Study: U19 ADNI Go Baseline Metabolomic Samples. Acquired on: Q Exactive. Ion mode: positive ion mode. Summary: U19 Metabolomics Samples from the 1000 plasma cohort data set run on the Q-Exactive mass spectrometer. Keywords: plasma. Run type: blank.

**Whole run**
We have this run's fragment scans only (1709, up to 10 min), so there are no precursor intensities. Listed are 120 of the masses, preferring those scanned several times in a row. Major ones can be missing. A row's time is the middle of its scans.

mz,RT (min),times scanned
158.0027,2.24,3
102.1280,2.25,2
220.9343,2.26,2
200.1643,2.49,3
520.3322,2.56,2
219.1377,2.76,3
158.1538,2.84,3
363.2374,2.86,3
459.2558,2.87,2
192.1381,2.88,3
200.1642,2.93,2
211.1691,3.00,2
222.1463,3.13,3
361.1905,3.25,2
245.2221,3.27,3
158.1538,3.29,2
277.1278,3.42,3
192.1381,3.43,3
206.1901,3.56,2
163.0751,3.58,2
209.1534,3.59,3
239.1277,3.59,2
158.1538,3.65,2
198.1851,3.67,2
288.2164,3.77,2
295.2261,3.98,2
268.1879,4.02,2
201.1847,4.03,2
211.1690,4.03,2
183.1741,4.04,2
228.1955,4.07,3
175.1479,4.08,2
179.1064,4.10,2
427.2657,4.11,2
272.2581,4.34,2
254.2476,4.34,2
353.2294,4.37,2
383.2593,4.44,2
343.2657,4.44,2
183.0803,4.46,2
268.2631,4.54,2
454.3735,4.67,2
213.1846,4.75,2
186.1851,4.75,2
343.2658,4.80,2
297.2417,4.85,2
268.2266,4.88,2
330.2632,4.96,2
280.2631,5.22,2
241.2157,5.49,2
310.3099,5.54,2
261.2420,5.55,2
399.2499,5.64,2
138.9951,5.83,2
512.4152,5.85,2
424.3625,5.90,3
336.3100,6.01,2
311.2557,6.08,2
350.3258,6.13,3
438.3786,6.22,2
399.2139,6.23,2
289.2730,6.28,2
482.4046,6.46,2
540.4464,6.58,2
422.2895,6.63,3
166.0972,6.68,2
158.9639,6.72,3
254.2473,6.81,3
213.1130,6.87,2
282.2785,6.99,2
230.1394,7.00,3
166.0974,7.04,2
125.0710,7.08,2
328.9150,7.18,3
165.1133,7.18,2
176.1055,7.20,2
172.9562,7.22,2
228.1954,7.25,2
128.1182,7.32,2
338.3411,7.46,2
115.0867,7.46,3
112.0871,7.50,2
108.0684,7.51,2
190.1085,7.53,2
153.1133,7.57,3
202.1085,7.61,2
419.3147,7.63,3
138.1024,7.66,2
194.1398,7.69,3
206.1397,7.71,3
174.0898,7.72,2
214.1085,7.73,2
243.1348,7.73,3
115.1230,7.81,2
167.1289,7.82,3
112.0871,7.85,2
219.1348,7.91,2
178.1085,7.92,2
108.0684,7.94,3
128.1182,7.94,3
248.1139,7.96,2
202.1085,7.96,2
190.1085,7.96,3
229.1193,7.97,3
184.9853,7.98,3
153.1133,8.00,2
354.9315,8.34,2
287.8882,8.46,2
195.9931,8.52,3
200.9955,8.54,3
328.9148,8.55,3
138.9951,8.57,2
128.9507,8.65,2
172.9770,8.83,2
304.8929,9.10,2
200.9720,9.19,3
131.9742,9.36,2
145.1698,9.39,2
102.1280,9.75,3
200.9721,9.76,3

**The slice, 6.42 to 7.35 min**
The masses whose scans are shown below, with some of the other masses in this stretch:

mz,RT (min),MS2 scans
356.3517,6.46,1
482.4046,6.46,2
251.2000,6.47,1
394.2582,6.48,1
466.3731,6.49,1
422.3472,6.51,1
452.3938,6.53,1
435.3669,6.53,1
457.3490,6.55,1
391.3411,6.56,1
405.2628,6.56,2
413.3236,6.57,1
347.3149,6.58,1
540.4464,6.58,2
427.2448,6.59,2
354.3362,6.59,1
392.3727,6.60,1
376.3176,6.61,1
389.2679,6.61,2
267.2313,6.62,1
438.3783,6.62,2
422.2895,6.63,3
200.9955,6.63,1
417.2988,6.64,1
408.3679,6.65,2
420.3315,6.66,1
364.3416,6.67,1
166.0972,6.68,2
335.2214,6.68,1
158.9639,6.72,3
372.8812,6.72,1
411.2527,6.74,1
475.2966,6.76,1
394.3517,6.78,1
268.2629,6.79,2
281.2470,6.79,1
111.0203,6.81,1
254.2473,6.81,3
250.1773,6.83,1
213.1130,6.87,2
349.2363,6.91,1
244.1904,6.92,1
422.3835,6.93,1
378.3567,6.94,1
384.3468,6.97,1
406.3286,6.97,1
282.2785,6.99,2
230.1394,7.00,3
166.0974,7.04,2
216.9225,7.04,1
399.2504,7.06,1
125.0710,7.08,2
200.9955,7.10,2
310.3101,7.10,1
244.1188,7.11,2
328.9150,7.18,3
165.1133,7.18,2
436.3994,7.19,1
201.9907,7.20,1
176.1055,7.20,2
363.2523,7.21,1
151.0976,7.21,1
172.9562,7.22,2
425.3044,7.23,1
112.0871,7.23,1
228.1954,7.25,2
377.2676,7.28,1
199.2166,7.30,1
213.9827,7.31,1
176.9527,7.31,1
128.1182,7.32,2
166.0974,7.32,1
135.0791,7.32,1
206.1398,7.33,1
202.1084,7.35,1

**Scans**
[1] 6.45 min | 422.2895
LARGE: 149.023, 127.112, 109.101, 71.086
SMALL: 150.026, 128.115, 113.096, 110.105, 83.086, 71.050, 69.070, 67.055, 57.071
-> Ion formula C24H40NO5+; adduct and structure open.
Annotated peaks:
- 149.023 C8H5O3+
- 127.112 C8H15O+
- 109.101 C8H13+
- 71.086 C5H11+
- 57.071 C4H9+

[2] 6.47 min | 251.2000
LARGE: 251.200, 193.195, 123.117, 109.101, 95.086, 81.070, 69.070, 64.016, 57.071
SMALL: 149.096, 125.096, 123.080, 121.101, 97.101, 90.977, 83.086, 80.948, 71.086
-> Ion formula C16H27O2+; adduct and structure open.
Annotated peaks:
- 251.200 precursor
- 193.195 C14H25+
- 149.096 C10H13O+
- 125.096 C8H13O+
- 123.117 C9H15+
- 123.080 C8H11O+
- 121.101 C9H13+
- 109.101 C8H13+
- 97.101 C7H13+
- 95.086 C7H11+
- 83.086 C6H11+
- 81.070 C6H9+
- 71.086 C5H11+
- 69.070 C5H9+
- 57.071 C4H9+

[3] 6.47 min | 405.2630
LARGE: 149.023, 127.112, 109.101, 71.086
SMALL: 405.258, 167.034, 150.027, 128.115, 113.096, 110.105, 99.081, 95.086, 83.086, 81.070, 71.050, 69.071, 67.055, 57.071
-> C24H37O5+; most likely C24H36O5 as [M+H]+. No structure assigned. Likely class: Benzene and substituted derivatives.
Annotated peaks:
- 149.023 C8H5O3+
- 127.112 C8H15O+
- 113.096 C7H13O+
- 109.101 C8H13+
- 83.086 C6H11+
- 71.086 C5H11+
- 69.071 C5H9+
- 57.071 C4H9+

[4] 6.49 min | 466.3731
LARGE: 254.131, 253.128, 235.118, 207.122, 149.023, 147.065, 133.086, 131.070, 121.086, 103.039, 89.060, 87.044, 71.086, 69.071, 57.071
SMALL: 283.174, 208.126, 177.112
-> C24H52NO7+; most likely C24H48O7 as [M+NH4]+. No structure assigned.
Annotated peaks:
- 253.128 C10H21O7+
- 235.118 C10H19O6+
- 207.122 C9H19O5+
- 147.065 C6H11O4+
- 131.070 C6H11O3+
- 121.086 C5H13O3+
- 103.039 C4H7O3+
- 87.044 C4H7O2+
- 71.086 C5H11+
- 69.071 C5H9+
- 57.071 C4H9+

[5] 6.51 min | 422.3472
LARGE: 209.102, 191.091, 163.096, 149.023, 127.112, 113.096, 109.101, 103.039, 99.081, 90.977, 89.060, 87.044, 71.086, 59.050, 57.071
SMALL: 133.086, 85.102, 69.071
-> C22H48NO6+; most likely C22H44O6 as [M+NH4]+. No structure assigned.
Annotated peaks:
- 209.102 C8H17O6+
- 191.091 C8H15O5+
- 163.096 C7H15O4+
- 127.112 C8H15O+
- 113.096 C7H13O+
- 109.101 C8H13+
- 103.039 C4H7O3+
- 99.081 C6H11O+
- 87.044 C4H7O2+
- 85.102 C6H13+
- 71.086 C5H11+
- 69.071 C5H9+
- 59.050 C3H7O+
- 57.071 C4H9+

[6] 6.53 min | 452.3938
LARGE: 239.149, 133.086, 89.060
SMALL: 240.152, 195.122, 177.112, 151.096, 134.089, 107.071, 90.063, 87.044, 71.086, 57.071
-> Likely CCCCCCCCCCCCCCOCCOCCOCCOCCOCCO or a close isomer (C24H50O6, [M+NH4]+).
Annotated peaks:
- 239.149 C10H23O6+
- 151.096 C6H15O4+

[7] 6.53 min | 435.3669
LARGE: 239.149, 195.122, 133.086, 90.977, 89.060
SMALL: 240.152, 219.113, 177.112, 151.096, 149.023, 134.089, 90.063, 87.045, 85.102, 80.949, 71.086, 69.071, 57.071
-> Appears at about the same time as scan 6, and together they fit one molecule, C24H50O6, as [M+NH4]+ there and [M+H]+ here. That would make the ion C24H51O6+.
Chance of each structure for C24H50O6 [M+H]+:
- CCCCCCCCCCCCCCOCCOCCOCCOCCOCCO 0.53
- something else 0.47
Annotated peaks:
- 239.149 C10H23O6+
- 195.122 C8H19O5+
- 151.096 C6H15O4+
- 87.045 C4H7O2+
- 71.086 C5H11+
- 57.071 C4H9+

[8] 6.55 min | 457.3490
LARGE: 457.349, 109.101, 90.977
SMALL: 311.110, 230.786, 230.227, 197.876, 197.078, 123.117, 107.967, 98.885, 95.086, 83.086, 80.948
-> Appears at about the same time as scan 6, and the two masses fit one molecule, C24H50O6, as [M+NH4]+ there and [M+Na]+ here. That would make the ion C24H50NaO6+.

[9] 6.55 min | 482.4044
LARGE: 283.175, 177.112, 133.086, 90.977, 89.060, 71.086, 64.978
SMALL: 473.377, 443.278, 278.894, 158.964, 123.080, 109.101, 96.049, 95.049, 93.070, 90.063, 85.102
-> C25H56NO7+; most likely C25H52O7 as [M+NH4]+. No structure assigned. Likely class: Organooxygen compounds.
Annotated peaks:
- 123.080 C8H11O+
- 109.101 C8H13+
- 95.049 C6H7O+
- 93.070 C7H9+
- 85.102 C6H13+
- 71.086 C5H11+

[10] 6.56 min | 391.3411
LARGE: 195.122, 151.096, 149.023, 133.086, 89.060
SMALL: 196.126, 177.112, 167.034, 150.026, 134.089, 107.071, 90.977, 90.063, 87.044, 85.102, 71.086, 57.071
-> Likely 2-[2-[2-(2-tetradecoxyethoxy)ethoxy]ethoxy]ethanol, CCCCCCCCCCCCCCOCCOCCOCCOCCO or a close isomer (C22H46O5, [M+H]+).
Annotated peaks:
- 195.122 C8H19O5+
- 151.096 C6H15O4+
- 107.071 C4H11O3+
- 71.086 C5H11+
- 57.071 C4H9+

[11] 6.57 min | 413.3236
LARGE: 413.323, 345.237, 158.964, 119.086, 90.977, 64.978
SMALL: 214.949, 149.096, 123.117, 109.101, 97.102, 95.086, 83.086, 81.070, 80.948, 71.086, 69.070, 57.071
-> Comes out with scan 10, and the two masses fit one molecule, C22H46O5, as [M+H]+ there and [M+Na]+ here. That would make the ion C22H46NaO5+.

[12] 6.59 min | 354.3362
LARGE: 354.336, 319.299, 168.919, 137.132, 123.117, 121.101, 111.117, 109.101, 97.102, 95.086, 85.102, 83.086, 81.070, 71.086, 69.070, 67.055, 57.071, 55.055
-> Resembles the [M+H]+ spectrum of FA 22:1 amide (m/z 338.3417); the precursor differs by +O. Formula C22H43NO2, [M+H]+. The formula is firmer than the structure.
Annotated peaks:
- 354.336 precursor
- 137.132 C10H17+
- 123.117 C9H15+
- 121.101 C9H13+
- 111.117 C8H15+
- 109.101 C8H13+
- 97.102 C7H13+
- 95.086 C7H11+
- 85.102 C6H13+
- 83.086 C6H11+
- 81.070 C6H9+
- 71.086 C5H11+
- 69.070 C5H9+
- 67.055 C5H7+
- 57.071 C4H9+
- 55.055 C4H7+

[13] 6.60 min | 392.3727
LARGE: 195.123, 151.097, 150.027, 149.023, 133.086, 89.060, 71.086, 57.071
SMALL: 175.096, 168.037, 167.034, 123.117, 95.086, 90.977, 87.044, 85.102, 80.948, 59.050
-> C22H50NO4+; most likely C22H46O4 as [M+NH4]+. No structure assigned.

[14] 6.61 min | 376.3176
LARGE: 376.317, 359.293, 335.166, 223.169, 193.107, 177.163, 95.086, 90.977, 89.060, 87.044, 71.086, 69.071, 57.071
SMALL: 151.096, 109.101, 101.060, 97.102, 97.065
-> Elutes with scan 12, and the two masses fit one molecule, C22H43NO2, as [M+H]+ there and [M+Na]+ here. The ion is then C22H43NNaO2+.
Annotated peaks:
- 376.317 precursor
- 359.293 C22H40NaO2+
- 223.169 C14H23O2+
- 177.163 C13H21+
- 109.101 C8H13+
- 101.060 C5H9O2+
- 97.102 C7H13+
- 97.065 C6H9O+
- 95.086 C7H11+
- 87.044 C4H7O2+
- 71.086 C5H11+
- 69.071 C5H9+
- 57.071 C4H9+

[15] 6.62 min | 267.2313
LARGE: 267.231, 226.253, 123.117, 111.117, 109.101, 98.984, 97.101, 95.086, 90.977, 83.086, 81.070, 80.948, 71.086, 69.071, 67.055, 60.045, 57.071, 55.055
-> Ion formula probably C17H31O2+. This spectrum alone may not be enough to confirm it.
Annotated peaks:
- 267.231 precursor
- 123.117 C9H15+
- 111.117 C8H15+
- 109.101 C8H13+
- 97.101 C7H13+
- 95.086 C7H11+
- 83.086 C6H11+
- 81.070 C6H9+
- 71.086 C5H11+
- 69.071 C5H9+
- 67.055 C5H7+
- 57.071 C4H9+
- 55.055 C4H7+

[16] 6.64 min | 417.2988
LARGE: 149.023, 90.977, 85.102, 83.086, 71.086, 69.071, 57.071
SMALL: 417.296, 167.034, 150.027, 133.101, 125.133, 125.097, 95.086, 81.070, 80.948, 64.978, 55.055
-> Ion formula probably C26H41O4+.
Annotated peaks:
- 167.034 C8H7O4+
- 149.023 C8H5O3+
- 133.101 C10H13+
- 125.133 C9H17+
- 125.097 C8H13O+
- 95.086 C7H11+
- 85.102 C6H13+
- 83.086 C6H11+
- 81.070 C6H9+
- 71.086 C5H11+
- 69.071 C5H9+
- 57.071 C4H9+
- 55.055 C4H7+

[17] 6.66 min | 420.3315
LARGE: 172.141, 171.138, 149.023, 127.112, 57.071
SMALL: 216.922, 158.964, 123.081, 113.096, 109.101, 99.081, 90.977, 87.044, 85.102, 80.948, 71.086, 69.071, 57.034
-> C22H46NO6+; most likely C22H42O6 as [M+NH4]+. No structure assigned.
Chance of each structure for C22H42O6 [M+NH4]+:
- 2-[2-(2-octanoyloxyethoxy)ethoxy]ethyl octanoate, CCCCCCCC(=O)OCCOCCOCCOC(=O)CCCCCCC 0.19
- Triethylene glycol bis(2-ethylhexanoate), CCCCC(CC)C(=O)OCCOCCOCCOC(=O)C(CC)CCCC 0.04
- something else 0.77
Annotated peaks:
- 171.138 C10H19O2+
- 127.112 C8H15O+
- 113.096 C7H13O+
- 71.086 C5H11+
- 57.071 C4H9+

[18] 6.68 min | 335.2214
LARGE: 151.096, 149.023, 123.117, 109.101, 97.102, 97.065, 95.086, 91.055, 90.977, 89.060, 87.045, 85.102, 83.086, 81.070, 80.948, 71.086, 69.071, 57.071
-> C20H31O4+; most likely C20H30O4 as [M+H]+. No structure assigned.
Annotated peaks:
- 151.096 C6H15O4+
- 149.023 C8H5O3+
- 123.117 C9H15+
- 109.101 C8H13+
- 97.102 C7H13+
- 97.065 C6H9O+
- 95.086 C7H11+
- 91.055 C7H7+
- 87.045 C4H7O2+
- 85.102 C6H13+
- 83.086 C6H11+
- 81.070 C6H9+
- 71.086 C5H11+
- 69.071 C5H9+
- 57.071 C4H9+

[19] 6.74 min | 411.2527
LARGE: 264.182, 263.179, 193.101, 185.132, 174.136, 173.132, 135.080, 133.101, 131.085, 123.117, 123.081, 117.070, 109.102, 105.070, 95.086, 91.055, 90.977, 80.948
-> C26H35O4+; most likely C26H34O4 as [M+H]+. No structure assigned.
Annotated peaks:
- 263.179 C20H23+
- 193.101 C15H13+
- 185.132 C14H17+
- 173.132 C13H17+
- 135.080 C9H11O+
- 133.101 C10H13+
- 131.085 C10H11+
- 123.117 C9H15+
- 123.081 C8H11O+
- 117.070 C9H9+
- 109.102 C8H13+
- 105.070 C8H9+
- 95.086 C7H11+
- 91.055 C7H7+

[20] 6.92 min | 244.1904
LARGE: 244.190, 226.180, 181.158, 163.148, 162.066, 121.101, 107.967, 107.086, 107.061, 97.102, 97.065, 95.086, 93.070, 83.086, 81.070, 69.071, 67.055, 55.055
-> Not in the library, but it fragments like Brassylic acid (O=C(O)CCCCCCCCCCCC(=O)O) offset by -0.9840 = +HN -O. So [M+H]+ of C13H25NO3. The scaffold is a hypothesis.
Annotated peaks:
- 244.190 precursor
- 226.180 C13H24NO2+
- 181.158 C12H21O+
- 163.148 C12H19+
- 121.101 C9H13+
- 107.086 C8H11+
- 97.102 C7H13+
- 97.065 C6H9O+
- 95.086 C7H11+
- 93.070 C7H9+
- 83.086 C6H11+
- 81.070 C6H9+
- 69.071 C5H9+
- 67.055 C5H7+
- 55.055 C4H7+

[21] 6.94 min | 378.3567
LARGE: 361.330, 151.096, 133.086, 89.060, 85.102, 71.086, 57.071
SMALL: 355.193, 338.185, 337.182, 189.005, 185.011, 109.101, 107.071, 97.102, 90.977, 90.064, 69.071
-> C21H48NO4+; most likely C21H44O4 as [M+NH4]+. No structure assigned. Likely class: Organooxygen compounds.
Annotated peaks:
- 151.096 C6H15O4+
- 107.071 C4H11O3+
- 97.102 C7H13+
- 85.102 C6H13+
- 71.086 C5H11+
- 69.071 C5H9+
- 57.071 C4H9+

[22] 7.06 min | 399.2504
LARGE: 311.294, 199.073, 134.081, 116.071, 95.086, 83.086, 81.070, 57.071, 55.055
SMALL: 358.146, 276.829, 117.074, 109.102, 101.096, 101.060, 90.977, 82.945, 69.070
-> Ion formula probably C23H36NaO4+. Another ion of the same compound would help confirm this. Much of the strong signal is not assigned to this ion.

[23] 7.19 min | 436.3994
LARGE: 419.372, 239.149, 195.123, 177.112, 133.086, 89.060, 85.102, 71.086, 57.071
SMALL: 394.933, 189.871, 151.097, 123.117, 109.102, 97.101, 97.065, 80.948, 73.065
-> Tentatively 2-[2-[2-(2-hexadecoxyethoxy)ethoxy]ethoxy]ethanol, CCCCCCCCCCCCCCCCOCCOCCOCCOCCO or a related isomer (C24H50O5, [M+NH4]+).
Annotated peaks:
- 195.123 C8H19O5+
- 151.097 C6H15O4+
- 123.117 C9H15+
- 109.102 C8H13+
- 97.101 C7H13+
- 97.065 C6H9O+
- 85.102 C6H13+
- 73.065 C4H9O+
- 71.086 C5H11+
- 57.071 C4H9+

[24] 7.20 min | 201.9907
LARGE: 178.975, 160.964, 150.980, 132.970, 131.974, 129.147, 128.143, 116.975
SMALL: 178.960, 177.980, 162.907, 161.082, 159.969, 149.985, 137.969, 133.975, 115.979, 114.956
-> Likely inorganic or metal-containing ion.

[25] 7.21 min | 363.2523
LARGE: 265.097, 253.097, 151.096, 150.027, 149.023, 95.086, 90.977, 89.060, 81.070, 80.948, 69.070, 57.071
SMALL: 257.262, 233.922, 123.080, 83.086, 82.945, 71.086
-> Tentatively Diheptyl phthalate, CCCCCCCOC(=O)c1ccccc1C(=O)OCCCCCCC or a related isomer (C22H34O4, [M+H]+).
Annotated peaks:
- 151.096 C6H15O4+
- 149.023 C8H5O3+
- 123.080 C8H11O+
- 95.086 C7H11+
- 83.086 C6H11+
- 81.070 C6H9+
- 71.086 C5H11+
- 69.070 C5H9+
- 57.071 C4H9+

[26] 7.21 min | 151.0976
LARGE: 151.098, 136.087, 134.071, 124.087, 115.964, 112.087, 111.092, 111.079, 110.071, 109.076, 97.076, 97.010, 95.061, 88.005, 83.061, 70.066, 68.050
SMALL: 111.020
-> Ion formula C7H11N4+; adduct and structure open.
Annotated peaks:
- 151.098 precursor
- 134.071 C7H8N3+
- 124.087 C6H10N3+
- 112.087 C5H10N3+
- 111.092 C6H11N2+
- 110.071 C5H8N3+
- 109.076 C6H9N2+
- 97.076 C5H9N2+
- 95.061 C5H7N2+
- 83.061 C4H7N2+
- 70.066 C4H8N+
- 68.050 C4H6N+

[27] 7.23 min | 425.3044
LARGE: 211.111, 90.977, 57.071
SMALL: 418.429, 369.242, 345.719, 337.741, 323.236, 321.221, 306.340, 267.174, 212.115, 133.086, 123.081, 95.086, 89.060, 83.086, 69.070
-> C28H41O3+; most likely C28H40O3 as [M+H]+. No structure assigned.
Annotated peaks:
- 321.221 C23H29O+
- 267.174 C19H23O+
- 211.111 C15H15O+
- 123.081 C8H11O+
- 95.086 C7H11+
- 83.086 C6H11+
- 69.070 C5H9+
- 57.071 C4H9+

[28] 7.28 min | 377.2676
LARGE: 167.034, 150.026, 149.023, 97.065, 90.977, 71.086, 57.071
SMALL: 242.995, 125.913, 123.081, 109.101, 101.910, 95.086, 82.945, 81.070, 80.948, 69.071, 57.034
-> Ion formula probably C23H37O4+.
Annotated peaks:
- 167.034 C8H7O4+
- 149.023 C8H5O3+
- 123.081 C8H11O+
- 109.101 C8H13+
- 97.065 C6H9O+
- 95.086 C7H11+
- 81.070 C6H9+
- 71.086 C5H11+
- 69.071 C5H9+
- 57.071 C4H9+
- 57.034 C3H5O+

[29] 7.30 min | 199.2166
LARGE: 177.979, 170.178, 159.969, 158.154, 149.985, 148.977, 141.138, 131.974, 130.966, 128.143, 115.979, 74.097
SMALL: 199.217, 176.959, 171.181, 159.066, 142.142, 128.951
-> Ion formula probably C12H27N2+.
Annotated peaks:
- 199.217 precursor
- 141.138 C8H17N2+
- 128.143 C8H18N+
- 74.097 C4H12N+

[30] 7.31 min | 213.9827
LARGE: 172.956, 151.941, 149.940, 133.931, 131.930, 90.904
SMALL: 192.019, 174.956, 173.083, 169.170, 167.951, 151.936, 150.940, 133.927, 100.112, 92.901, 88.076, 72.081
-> Likely inorganic or metal-containing ion.

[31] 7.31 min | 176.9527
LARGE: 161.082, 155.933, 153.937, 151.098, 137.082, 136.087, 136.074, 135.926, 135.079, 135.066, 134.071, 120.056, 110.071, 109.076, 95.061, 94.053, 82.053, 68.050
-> No confident match or formula.

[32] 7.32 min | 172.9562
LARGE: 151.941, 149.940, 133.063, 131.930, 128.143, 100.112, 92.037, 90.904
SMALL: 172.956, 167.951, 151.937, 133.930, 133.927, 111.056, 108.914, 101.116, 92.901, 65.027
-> Likely inorganic or metal-containing ion. This scan alone may not settle the call.

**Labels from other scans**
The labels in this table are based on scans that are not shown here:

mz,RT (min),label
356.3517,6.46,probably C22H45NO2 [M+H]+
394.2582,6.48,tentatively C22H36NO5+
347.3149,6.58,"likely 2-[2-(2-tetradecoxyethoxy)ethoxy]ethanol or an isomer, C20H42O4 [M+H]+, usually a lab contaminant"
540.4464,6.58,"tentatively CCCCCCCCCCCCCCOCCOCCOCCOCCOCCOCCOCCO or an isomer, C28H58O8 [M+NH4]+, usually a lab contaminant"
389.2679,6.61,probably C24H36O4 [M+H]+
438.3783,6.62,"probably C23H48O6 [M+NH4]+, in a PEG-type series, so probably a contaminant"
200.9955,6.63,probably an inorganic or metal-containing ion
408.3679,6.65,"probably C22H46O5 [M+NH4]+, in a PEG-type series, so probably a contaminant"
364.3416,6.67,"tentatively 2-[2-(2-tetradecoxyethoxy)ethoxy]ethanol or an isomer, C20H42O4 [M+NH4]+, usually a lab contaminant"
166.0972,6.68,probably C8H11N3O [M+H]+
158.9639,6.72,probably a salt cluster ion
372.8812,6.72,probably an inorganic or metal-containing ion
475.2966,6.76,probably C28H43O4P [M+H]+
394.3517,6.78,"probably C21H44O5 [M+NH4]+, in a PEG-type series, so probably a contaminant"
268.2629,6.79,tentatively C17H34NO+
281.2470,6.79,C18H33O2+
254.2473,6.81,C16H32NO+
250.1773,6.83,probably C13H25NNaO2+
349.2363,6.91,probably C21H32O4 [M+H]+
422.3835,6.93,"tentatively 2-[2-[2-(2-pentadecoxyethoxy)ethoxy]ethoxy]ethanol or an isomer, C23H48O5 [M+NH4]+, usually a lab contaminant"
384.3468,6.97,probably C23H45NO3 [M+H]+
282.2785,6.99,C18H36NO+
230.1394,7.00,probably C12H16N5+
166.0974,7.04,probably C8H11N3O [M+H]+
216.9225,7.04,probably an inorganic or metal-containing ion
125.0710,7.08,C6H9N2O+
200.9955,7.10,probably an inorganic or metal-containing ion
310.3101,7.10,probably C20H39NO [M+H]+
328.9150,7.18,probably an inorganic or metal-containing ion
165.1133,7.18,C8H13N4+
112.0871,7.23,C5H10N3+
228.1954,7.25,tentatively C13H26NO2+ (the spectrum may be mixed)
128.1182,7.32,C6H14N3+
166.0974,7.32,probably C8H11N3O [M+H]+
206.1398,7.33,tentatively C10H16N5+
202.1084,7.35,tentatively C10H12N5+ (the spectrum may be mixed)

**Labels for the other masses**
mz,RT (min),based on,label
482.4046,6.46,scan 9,"probably C25H52O7 [M+NH4]+, in a PEG-type series, so probably a contaminant"
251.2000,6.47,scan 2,C16H27O2+
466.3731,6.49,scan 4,probably C24H48O7 [M+NH4]+
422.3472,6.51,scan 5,probably C22H44O6 [M+NH4]+
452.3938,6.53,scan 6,"likely CCCCCCCCCCCCCCOCCOCCOCCOCCOCCO or an isomer, C24H50O6 [M+NH4]+, usually a lab contaminant"
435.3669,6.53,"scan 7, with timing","probably [M+H]+ of the molecule that gives 452.3938 (likely CCCCCCCCCCCCCCOCCOCCOCCOCCOCCO or an isomer), usually a lab contaminant"
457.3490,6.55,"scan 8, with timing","probably [M+Na]+ of the molecule that gives 452.3938 (likely CCCCCCCCCCCCCCOCCOCCOCCOCCOCCO or an isomer), usually a lab contaminant"
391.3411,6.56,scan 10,"likely 2-[2-[2-(2-tetradecoxyethoxy)ethoxy]ethoxy]ethanol or an isomer, C22H46O5 [M+H]+, usually a lab contaminant"
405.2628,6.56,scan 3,probably C24H36O5 [M+H]+
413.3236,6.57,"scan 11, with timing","probably [M+Na]+ of the molecule that gives 391.3411 (C22H46O5), usually a lab contaminant"
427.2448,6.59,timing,probably [M+Na]+ of the molecule that gives 405.2628 (C24H36O5)
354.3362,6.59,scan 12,probably C22H43NO2 [M+H]+
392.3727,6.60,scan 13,probably C22H46O4 [M+NH4]+
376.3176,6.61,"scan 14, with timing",probably [M+Na]+ of the molecule that gives 354.3362 (C22H43NO2)
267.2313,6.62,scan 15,tentatively C17H31O2+
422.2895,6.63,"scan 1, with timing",probably [M+NH4]+ of the molecule that gives 405.2628 (C24H36O5)
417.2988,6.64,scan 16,tentatively C26H41O4+
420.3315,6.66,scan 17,probably C22H42O6 [M+NH4]+
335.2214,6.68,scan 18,probably C20H30O4 [M+H]+
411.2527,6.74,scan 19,probably C26H34O4 [M+H]+
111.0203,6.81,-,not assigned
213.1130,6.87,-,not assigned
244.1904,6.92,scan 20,probably C13H25NO3 [M+H]+
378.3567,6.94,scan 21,probably C21H44O4 [M+NH4]+
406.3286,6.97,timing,probably [M+Na]+ of the molecule that gives 384.3468 (C23H45NO3)
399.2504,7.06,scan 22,tentatively C23H36NaO4+ (the spectrum may be mixed)
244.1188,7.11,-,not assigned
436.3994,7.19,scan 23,"tentatively 2-[2-[2-(2-hexadecoxyethoxy)ethoxy]ethoxy]ethanol or an isomer, C24H50O5 [M+NH4]+, usually a lab contaminant"
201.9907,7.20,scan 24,probably an inorganic or metal-containing ion
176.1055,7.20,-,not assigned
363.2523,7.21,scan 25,"tentatively Diheptyl phthalate or an isomer, C22H34O4 [M+H]+, usually a lab contaminant"
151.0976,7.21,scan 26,C7H11N4+
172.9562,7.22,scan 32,probably an inorganic or metal-containing ion
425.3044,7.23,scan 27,probably C28H40O3 [M+H]+
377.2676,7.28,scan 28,tentatively C23H37O4+
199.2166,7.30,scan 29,tentatively C12H27N2+
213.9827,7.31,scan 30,probably an inorganic or metal-containing ion
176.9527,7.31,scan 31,not assigned
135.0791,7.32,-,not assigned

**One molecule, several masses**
- At 6.53 min, 3 masses probably come from one molecule, likely CCCCCCCCCCCCCCOCCOCCOCCOCCOCCO or an isomer (C24H50O6), usually a lab contaminant: 452.3938 [M+NH4]+, 435.3669 [M+H]+ and 457.3490 [M+Na]+.
- At 6.56 min, 2 masses probably come from one molecule, likely 2-[2-[2-(2-tetradecoxyethoxy)ethoxy]ethoxy]ethanol or an isomer (C22H46O5), usually a lab contaminant: 391.3411 [M+H]+ and 413.3236 [M+Na]+.
- At 6.56 min, 3 masses probably come from one molecule, C24H36O5: 405.2628 [M+H]+, 427.2448 [M+Na]+ and 422.2895 [M+NH4]+.
- At 6.59 min, 2 masses probably come from one molecule, C22H43NO2: 354.3362 [M+H]+ and 376.3176 [M+Na]+.
- At 6.97 min, 2 masses probably come from one molecule, C23H45NO3: 384.3468 [M+H]+ and 406.3286 [M+Na]+.